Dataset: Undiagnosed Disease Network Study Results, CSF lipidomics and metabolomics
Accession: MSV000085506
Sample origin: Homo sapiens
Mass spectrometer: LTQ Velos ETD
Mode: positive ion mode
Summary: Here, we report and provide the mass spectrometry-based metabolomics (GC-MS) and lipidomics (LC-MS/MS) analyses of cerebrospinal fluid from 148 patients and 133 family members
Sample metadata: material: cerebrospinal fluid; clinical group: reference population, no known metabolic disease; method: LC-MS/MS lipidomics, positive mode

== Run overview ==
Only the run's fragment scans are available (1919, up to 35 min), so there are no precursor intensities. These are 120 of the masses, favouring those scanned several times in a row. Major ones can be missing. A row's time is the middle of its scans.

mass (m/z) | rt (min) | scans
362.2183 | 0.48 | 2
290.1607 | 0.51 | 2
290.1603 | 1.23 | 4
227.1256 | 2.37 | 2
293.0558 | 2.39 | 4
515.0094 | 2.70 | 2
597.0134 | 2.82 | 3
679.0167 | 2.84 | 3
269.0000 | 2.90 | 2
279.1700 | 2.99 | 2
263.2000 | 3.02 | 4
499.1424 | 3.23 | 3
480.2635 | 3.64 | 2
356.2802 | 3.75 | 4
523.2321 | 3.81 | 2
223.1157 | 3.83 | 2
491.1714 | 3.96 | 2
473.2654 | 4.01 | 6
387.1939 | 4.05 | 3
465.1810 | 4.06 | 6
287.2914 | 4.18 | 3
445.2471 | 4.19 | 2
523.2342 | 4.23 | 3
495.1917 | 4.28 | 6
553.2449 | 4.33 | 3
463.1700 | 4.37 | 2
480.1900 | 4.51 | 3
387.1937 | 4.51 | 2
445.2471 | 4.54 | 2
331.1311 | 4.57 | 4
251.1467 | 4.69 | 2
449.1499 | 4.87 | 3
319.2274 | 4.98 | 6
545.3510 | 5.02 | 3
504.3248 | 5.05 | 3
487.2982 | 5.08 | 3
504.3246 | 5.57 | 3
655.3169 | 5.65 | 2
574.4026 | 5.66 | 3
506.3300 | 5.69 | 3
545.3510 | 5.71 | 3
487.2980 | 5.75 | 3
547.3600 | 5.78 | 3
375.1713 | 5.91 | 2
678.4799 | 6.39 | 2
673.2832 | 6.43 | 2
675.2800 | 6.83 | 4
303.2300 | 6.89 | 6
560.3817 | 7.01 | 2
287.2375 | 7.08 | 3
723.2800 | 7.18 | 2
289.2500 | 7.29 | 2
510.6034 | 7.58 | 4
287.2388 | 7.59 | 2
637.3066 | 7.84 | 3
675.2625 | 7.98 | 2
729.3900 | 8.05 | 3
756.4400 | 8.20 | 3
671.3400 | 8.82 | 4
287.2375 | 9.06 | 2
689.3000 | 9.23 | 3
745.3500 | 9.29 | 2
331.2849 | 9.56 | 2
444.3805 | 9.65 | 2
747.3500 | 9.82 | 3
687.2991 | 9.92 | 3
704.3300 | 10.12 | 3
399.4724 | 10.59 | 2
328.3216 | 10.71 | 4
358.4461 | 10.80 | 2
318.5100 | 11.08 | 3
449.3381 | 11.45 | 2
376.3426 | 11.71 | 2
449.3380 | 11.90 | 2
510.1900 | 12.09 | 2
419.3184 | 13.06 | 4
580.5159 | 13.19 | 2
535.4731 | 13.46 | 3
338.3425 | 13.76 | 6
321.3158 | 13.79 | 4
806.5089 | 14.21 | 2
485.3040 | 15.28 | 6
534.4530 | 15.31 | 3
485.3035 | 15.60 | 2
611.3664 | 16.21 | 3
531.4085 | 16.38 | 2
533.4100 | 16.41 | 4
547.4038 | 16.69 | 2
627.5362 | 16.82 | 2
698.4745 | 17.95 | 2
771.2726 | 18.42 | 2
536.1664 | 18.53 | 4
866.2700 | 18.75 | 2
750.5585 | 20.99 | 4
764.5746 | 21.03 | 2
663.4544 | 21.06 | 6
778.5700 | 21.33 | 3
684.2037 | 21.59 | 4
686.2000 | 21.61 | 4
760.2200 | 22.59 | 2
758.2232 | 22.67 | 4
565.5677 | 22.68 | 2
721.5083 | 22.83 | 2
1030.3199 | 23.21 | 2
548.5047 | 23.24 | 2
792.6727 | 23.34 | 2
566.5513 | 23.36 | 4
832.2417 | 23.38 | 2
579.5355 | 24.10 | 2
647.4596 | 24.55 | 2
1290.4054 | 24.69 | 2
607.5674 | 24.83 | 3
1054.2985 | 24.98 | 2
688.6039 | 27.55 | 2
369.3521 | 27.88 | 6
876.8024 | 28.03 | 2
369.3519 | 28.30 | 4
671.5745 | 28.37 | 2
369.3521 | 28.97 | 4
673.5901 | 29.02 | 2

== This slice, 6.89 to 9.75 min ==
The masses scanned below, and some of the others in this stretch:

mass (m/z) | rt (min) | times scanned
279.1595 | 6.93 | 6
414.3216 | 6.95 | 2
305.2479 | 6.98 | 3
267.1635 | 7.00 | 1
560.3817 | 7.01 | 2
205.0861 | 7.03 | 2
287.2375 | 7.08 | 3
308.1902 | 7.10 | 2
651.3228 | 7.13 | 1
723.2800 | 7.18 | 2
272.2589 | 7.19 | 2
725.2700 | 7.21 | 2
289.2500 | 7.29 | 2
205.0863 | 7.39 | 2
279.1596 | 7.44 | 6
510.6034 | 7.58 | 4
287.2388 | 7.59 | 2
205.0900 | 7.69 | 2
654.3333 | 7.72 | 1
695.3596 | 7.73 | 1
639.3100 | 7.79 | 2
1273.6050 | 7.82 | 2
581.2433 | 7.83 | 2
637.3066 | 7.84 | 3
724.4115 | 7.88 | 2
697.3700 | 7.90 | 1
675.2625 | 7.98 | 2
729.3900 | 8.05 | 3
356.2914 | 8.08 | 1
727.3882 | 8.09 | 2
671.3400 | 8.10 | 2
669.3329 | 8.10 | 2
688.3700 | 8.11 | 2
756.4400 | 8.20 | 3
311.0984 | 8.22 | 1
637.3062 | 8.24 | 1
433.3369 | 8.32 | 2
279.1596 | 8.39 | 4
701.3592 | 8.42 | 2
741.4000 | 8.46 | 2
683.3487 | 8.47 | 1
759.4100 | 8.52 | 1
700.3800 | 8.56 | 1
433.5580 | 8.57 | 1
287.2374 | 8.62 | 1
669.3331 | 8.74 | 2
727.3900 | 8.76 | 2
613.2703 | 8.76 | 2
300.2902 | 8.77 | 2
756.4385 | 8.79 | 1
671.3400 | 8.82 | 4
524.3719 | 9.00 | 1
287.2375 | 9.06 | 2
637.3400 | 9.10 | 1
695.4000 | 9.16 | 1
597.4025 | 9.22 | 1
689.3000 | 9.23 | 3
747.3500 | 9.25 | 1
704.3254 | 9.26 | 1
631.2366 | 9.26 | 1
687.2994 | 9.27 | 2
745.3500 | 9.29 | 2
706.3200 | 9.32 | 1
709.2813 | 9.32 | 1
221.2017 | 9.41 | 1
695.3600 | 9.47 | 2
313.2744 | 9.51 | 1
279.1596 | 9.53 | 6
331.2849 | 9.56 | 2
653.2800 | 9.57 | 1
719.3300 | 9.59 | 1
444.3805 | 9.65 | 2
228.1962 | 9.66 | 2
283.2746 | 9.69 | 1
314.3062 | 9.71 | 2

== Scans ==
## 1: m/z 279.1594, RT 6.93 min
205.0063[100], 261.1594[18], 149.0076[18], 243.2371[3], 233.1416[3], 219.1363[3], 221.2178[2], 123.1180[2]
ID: Composition C16H23O4+; not identified further. This scan alone may not settle the call. Some main peaks are unassigned, so the spectrum may be mixed.

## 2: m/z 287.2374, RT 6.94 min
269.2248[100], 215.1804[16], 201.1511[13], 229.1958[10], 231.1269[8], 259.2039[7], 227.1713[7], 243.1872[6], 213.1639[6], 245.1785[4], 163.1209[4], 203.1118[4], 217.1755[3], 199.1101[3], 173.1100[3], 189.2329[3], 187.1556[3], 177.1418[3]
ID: C20H31O+; most likely C20H30O as [M+H]+. No structure assigned.

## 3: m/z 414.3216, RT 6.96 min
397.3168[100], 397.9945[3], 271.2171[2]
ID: Ion formula probably C23H44NO5+. This scan alone may not settle the call.

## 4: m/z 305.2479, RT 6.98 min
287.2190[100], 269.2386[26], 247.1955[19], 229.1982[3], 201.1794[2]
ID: Ion formula probably C20H33O2+. This scan alone may not settle the call. Some main peaks are unassigned, so the spectrum may be mixed.

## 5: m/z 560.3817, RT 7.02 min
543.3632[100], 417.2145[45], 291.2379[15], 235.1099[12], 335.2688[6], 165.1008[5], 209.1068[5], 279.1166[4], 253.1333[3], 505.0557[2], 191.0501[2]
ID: Ion formula probably C29H54NO9+. This scan alone may not settle the call.

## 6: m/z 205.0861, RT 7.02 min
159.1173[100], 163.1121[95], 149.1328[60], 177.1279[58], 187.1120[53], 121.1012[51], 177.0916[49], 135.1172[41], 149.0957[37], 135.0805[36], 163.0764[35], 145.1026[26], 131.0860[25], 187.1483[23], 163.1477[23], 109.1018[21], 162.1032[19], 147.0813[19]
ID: Ion formula probably C12H13O3+. This scan alone may not settle the call.

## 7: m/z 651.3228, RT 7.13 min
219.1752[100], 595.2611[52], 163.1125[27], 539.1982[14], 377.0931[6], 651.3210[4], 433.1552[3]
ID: Precursor loses C4H8 to 595.2611. Ranked ion formulas (unconfirmed): C30H51O15+ 0.89. If right, neutral C30H50O15, [M+H]+. Under C30H51O15+: peaks explained: 595.2611 C26H43O15+, 539.1982 C22H35O15+, 377.0931 C11H21O14+, 219.1752 C15H23O+, 163.1125 C11H15O+.

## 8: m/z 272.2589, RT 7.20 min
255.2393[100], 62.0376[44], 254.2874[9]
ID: Composition C16H34NO2+; not identified further. Some main peaks are unassigned, so the spectrum may be mixed.

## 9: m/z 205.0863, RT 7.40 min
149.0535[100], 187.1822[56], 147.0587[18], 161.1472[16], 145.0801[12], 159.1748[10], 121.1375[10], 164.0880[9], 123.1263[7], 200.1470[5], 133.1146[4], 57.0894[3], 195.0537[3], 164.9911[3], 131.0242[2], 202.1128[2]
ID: Ion formula probably C12H13O3+. This scan alone may not settle the call. Some main peaks are unassigned, so the spectrum may be mixed.

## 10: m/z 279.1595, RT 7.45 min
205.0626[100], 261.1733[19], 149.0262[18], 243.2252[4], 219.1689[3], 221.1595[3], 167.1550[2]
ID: Composition C16H23O4+; not identified further. This scan alone may not settle the call. Some main peaks are unassigned, so the spectrum may be mixed.

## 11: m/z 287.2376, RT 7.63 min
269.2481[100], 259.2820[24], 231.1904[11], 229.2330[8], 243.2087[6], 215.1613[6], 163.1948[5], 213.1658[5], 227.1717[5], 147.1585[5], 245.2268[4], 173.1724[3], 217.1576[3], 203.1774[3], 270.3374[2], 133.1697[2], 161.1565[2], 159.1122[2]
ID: Composition C20H31O+; not identified further. This scan alone may not settle the call. Some main peaks are unassigned, so the spectrum may be mixed.

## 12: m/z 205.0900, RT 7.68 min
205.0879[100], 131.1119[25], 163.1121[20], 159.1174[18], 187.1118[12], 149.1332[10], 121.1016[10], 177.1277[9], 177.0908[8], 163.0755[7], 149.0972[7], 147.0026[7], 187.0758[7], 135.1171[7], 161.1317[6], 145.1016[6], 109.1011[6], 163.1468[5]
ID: Low-mass fragments fit 109.1011 C8H13+.

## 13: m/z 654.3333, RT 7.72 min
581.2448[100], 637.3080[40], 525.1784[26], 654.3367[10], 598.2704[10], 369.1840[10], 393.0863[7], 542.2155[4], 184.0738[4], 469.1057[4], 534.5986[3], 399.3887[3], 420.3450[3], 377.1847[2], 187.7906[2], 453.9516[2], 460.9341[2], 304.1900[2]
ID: Ion formula probably C33H54NO8P2+. Estimated probability 0.58.
Peak assignments: 369.1840 = C19H30O5P+; 393.0863 = C15H23O8P2+; 581.2448 = C29H43O8P2+ (loss of C4H11N); 598.2704 = C29H46NO8P2+ (loss of C4H8); 637.3080 = C33H51O8P2+ (loss of NH3); 654.3367 = C33H54NO8P2+ (precursor)
Chance of each structure for C33H50O8P2 [M+NH4]+: CC(C)(C)c1ccc(OP2(=O)OCC3(CO2)COP(=O)(Oc2ccc(C(C)(C)C)cc2C(C)(C)C)OC3)c(C(C)(C)C)c1: 0.33; not listed: 0.67

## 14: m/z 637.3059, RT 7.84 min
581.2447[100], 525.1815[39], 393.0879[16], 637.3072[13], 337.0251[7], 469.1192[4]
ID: Ion formula probably C33H51O8P2+. This ion alone may not settle the call. Estimated probability 0.71.
Peak assignments: 337.0251 = C11H15O8P2+; 393.0879 = C15H23O8P2+; 469.1192 = C21H27O8P2+; 525.1815 = C25H35O8P2+; 581.2447 = C29H43O8P2+ (loss of C4H8); 637.3072 = C33H51O8P2+ (precursor)

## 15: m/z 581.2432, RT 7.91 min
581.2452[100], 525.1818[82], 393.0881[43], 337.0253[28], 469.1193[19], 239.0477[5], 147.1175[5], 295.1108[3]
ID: Precursor loses C4H8 to 525.1818. Low-mass fragments fit 147.1175 C11H15+. Ranked ion formulas (unconfirmed): C29H43O8P2+ 0.20.

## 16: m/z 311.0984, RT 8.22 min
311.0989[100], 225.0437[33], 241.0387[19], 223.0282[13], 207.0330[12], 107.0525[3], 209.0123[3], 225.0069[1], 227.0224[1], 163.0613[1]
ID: Reads as siloxane background ion. Estimated probability 0.95.

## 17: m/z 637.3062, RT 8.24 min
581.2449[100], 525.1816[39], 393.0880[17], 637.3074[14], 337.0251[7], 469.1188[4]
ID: Precursor loses C4H8 to 581.2449. Ranked ion formulas (unconfirmed): C33H51O8P2+ 0.44; C29H49O15+ 0.34.

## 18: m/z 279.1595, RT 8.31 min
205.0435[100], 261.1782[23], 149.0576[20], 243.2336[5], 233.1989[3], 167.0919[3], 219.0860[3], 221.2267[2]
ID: Composition C16H23O4+; not identified further. This scan alone may not settle the call. Some main peaks are unassigned, so the spectrum may be mixed.

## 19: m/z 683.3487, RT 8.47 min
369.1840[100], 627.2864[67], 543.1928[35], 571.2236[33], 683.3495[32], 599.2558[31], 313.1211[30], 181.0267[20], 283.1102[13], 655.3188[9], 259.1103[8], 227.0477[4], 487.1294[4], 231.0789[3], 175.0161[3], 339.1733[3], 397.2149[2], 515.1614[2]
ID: Ion formula probably C35H57O9P2+. This ion alone may not settle the call. Estimated probability 0.73.
Peak assignments: 181.0267 = C5H10O5P+; 259.1103 = C12H20O4P+; 283.1102 = C14H20O4P+; 313.1211 = C15H22O5P+; 369.1840 = C19H30O5P+; 543.1928 = C25H37O9P2+; 571.2236 = C27H41O9P2+; 599.2558 = C29H45O9P2+ (loss of C6H12); 627.2864 = C31H49O9P2+ (loss of C4H8); 655.3188 = C33H53O9P2+ (loss of C2H4); 683.3495 = C35H57O9P2+ (precursor)

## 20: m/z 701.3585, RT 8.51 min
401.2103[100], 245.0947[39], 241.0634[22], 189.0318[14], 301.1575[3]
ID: Ion formula probably C35H59O10P2+. Estimated probability 0.75.
Peak assignments: 189.0318 = C7H10O4P+; 241.0634 = C11H14O4P+; 245.0947 = C11H18O4P+; 401.2103 = C20H34O6P+

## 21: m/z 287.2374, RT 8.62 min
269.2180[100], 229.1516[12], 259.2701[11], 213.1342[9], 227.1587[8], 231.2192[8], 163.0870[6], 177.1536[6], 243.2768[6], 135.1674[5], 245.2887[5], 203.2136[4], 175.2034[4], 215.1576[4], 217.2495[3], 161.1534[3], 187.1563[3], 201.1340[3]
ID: Ion formula probably C20H31O+. This scan alone may not settle the call.

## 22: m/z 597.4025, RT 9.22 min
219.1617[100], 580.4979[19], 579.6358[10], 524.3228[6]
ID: Tentatively Cn1c(=O)n(Cc2cc(C(C)(C)C)c(O)c(C(C)(C)C)c2)c(=O)n(Cc2cc(C(C)(C)C)c(O)c(C(C)(C)C)c2)c1=O (C34H49N3O5, [M+NH4]+). This ion alone may not settle the call. Estimated probability 0.65.
Peak assignments: 219.1617 = C12H19N4+

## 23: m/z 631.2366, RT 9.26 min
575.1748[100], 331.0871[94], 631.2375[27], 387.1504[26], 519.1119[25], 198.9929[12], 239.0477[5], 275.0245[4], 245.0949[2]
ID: Precursor loses C4H8 to 575.1748. Ranked ion formulas (unconfirmed): C36H41O6P2+ 0.12.

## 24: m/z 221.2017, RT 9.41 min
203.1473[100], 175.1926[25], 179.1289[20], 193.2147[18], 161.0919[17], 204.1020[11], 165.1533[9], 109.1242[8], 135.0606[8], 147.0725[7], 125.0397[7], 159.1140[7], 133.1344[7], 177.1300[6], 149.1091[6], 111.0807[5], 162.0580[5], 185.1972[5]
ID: No confident match or formula.

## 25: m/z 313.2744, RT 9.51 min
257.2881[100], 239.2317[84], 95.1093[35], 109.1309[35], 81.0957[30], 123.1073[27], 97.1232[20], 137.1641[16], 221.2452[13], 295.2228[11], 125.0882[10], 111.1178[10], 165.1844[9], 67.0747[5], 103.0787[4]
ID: Ion formula probably C19H37O3+. This scan alone may not settle the call.

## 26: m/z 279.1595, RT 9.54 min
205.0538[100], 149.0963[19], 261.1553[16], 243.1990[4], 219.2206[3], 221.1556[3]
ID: Ion formula probably C16H23O4+. Some main peaks are unassigned, so the spectrum may be mixed.

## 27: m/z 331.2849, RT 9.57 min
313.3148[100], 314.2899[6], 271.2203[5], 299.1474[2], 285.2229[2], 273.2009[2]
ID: Ion formula probably C19H39O4+. This ion alone may not settle the call. Some main peaks are unassigned, so the spectrum may be mixed.

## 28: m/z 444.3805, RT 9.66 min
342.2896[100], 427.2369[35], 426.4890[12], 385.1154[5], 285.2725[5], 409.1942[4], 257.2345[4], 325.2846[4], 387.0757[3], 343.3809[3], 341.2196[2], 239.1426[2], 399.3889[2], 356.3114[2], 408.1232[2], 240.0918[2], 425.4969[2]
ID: Ion formula probably C24H50N3O4+. This scan alone may not settle the call. Estimated probability 0.69.

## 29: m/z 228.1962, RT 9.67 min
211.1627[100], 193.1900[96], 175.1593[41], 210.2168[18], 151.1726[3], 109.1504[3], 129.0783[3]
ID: Ion formula probably C13H26NO2+. Some main peaks are unassigned, so the spectrum may be mixed.

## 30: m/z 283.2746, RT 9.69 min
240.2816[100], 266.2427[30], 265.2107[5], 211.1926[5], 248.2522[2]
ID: Ion formula probably C17H35N2O+. This scan alone may not settle the call. Some main peaks are unassigned, so the spectrum may be mixed.

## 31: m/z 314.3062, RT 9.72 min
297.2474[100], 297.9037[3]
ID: Ion formula probably C19H40NO2+. Some main peaks are unassigned, so the spectrum may be mixed.

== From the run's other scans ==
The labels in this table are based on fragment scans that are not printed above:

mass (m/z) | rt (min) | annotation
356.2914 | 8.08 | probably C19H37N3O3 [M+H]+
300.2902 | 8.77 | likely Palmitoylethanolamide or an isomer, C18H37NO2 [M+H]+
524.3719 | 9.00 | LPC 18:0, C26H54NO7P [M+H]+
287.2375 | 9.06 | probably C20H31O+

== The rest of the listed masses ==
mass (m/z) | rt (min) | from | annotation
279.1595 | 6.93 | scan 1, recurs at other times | probably C16H23O4+ (the spectrum may be mixed) (perhaps background, or a peak's tail)
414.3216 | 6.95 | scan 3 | tentatively C23H44NO5+
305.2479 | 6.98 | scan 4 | tentatively C20H33O2+ (the spectrum may be mixed)
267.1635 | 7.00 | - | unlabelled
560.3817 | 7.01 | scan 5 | tentatively C29H54NO9+
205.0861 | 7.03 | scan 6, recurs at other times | tentatively C12H13O3+ (perhaps background, or a peak's tail)
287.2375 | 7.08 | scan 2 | probably C20H30O [M+H]+
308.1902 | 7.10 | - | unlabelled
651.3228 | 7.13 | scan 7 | unlabelled
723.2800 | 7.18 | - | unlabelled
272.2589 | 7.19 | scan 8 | probably C16H34NO2+ (the spectrum may be mixed)
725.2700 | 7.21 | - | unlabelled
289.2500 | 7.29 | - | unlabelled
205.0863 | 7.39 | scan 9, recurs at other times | tentatively C12H13O3+ (the spectrum may be mixed) (perhaps background, or a peak's tail)
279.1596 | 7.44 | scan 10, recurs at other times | probably C16H23O4+ (the spectrum may be mixed) (perhaps background, or a peak's tail)
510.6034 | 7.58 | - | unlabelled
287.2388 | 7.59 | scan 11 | probably C20H31O+ (the spectrum may be mixed)
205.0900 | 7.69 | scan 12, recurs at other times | unlabelled (perhaps background, or a peak's tail)
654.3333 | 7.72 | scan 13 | tentatively C33H54NO8P2+
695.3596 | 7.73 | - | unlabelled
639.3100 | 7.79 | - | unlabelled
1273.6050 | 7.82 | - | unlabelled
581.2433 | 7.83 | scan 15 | unlabelled
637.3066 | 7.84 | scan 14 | tentatively C33H51O8P2+
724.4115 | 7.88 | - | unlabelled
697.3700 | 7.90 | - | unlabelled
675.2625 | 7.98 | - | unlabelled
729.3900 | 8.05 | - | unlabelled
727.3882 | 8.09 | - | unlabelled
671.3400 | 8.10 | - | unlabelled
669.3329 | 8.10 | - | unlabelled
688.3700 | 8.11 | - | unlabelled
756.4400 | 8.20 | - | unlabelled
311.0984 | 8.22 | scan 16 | probably a siloxane background ion
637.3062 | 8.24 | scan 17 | unlabelled
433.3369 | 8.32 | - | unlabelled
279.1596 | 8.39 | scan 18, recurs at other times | probably C16H23O4+ (the spectrum may be mixed) (perhaps background, or a peak's tail)
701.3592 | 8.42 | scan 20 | tentatively C35H59O10P2+
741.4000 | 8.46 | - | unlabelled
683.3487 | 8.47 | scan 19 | tentatively C35H57O9P2+
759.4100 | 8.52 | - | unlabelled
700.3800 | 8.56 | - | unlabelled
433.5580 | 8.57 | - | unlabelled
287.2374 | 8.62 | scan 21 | tentatively C20H31O+
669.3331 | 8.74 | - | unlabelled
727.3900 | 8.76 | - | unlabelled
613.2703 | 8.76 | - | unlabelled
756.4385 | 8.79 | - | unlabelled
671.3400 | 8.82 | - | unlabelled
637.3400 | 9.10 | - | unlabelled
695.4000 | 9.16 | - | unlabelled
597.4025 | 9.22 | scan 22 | tentatively Cn1c(=O)n(Cc2cc(C(C)(C)C)c(O)c(C(C)(C)C)c2)c(=O)n(Cc2cc(C(C)(C)C)c(O)c(C(C)(C)C)c2)c1=O, C34H49N3O5 [M+NH4]+, usually a lab contaminant
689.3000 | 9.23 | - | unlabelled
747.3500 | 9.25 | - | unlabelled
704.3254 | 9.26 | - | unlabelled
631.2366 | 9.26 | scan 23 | unlabelled
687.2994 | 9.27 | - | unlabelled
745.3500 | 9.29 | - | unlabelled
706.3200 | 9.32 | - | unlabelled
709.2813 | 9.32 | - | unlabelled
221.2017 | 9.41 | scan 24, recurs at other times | unlabelled (perhaps background, or a peak's tail)
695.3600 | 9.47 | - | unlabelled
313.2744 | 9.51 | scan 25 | tentatively C19H37O3+
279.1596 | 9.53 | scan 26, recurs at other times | tentatively C16H23O4+ (the spectrum may be mixed) (perhaps background, or a peak's tail)
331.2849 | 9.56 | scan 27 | tentatively C19H39O4+ (the spectrum may be mixed)
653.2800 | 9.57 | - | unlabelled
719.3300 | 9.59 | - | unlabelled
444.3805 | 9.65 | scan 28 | tentatively C24H50N3O4+
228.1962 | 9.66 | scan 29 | tentatively C13H26NO2+ (the spectrum may be mixed)
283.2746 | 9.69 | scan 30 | tentatively C17H35N2O+ (the spectrum may be mixed)
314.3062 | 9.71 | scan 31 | tentatively C19H40NO2+ (the spectrum may be mixed)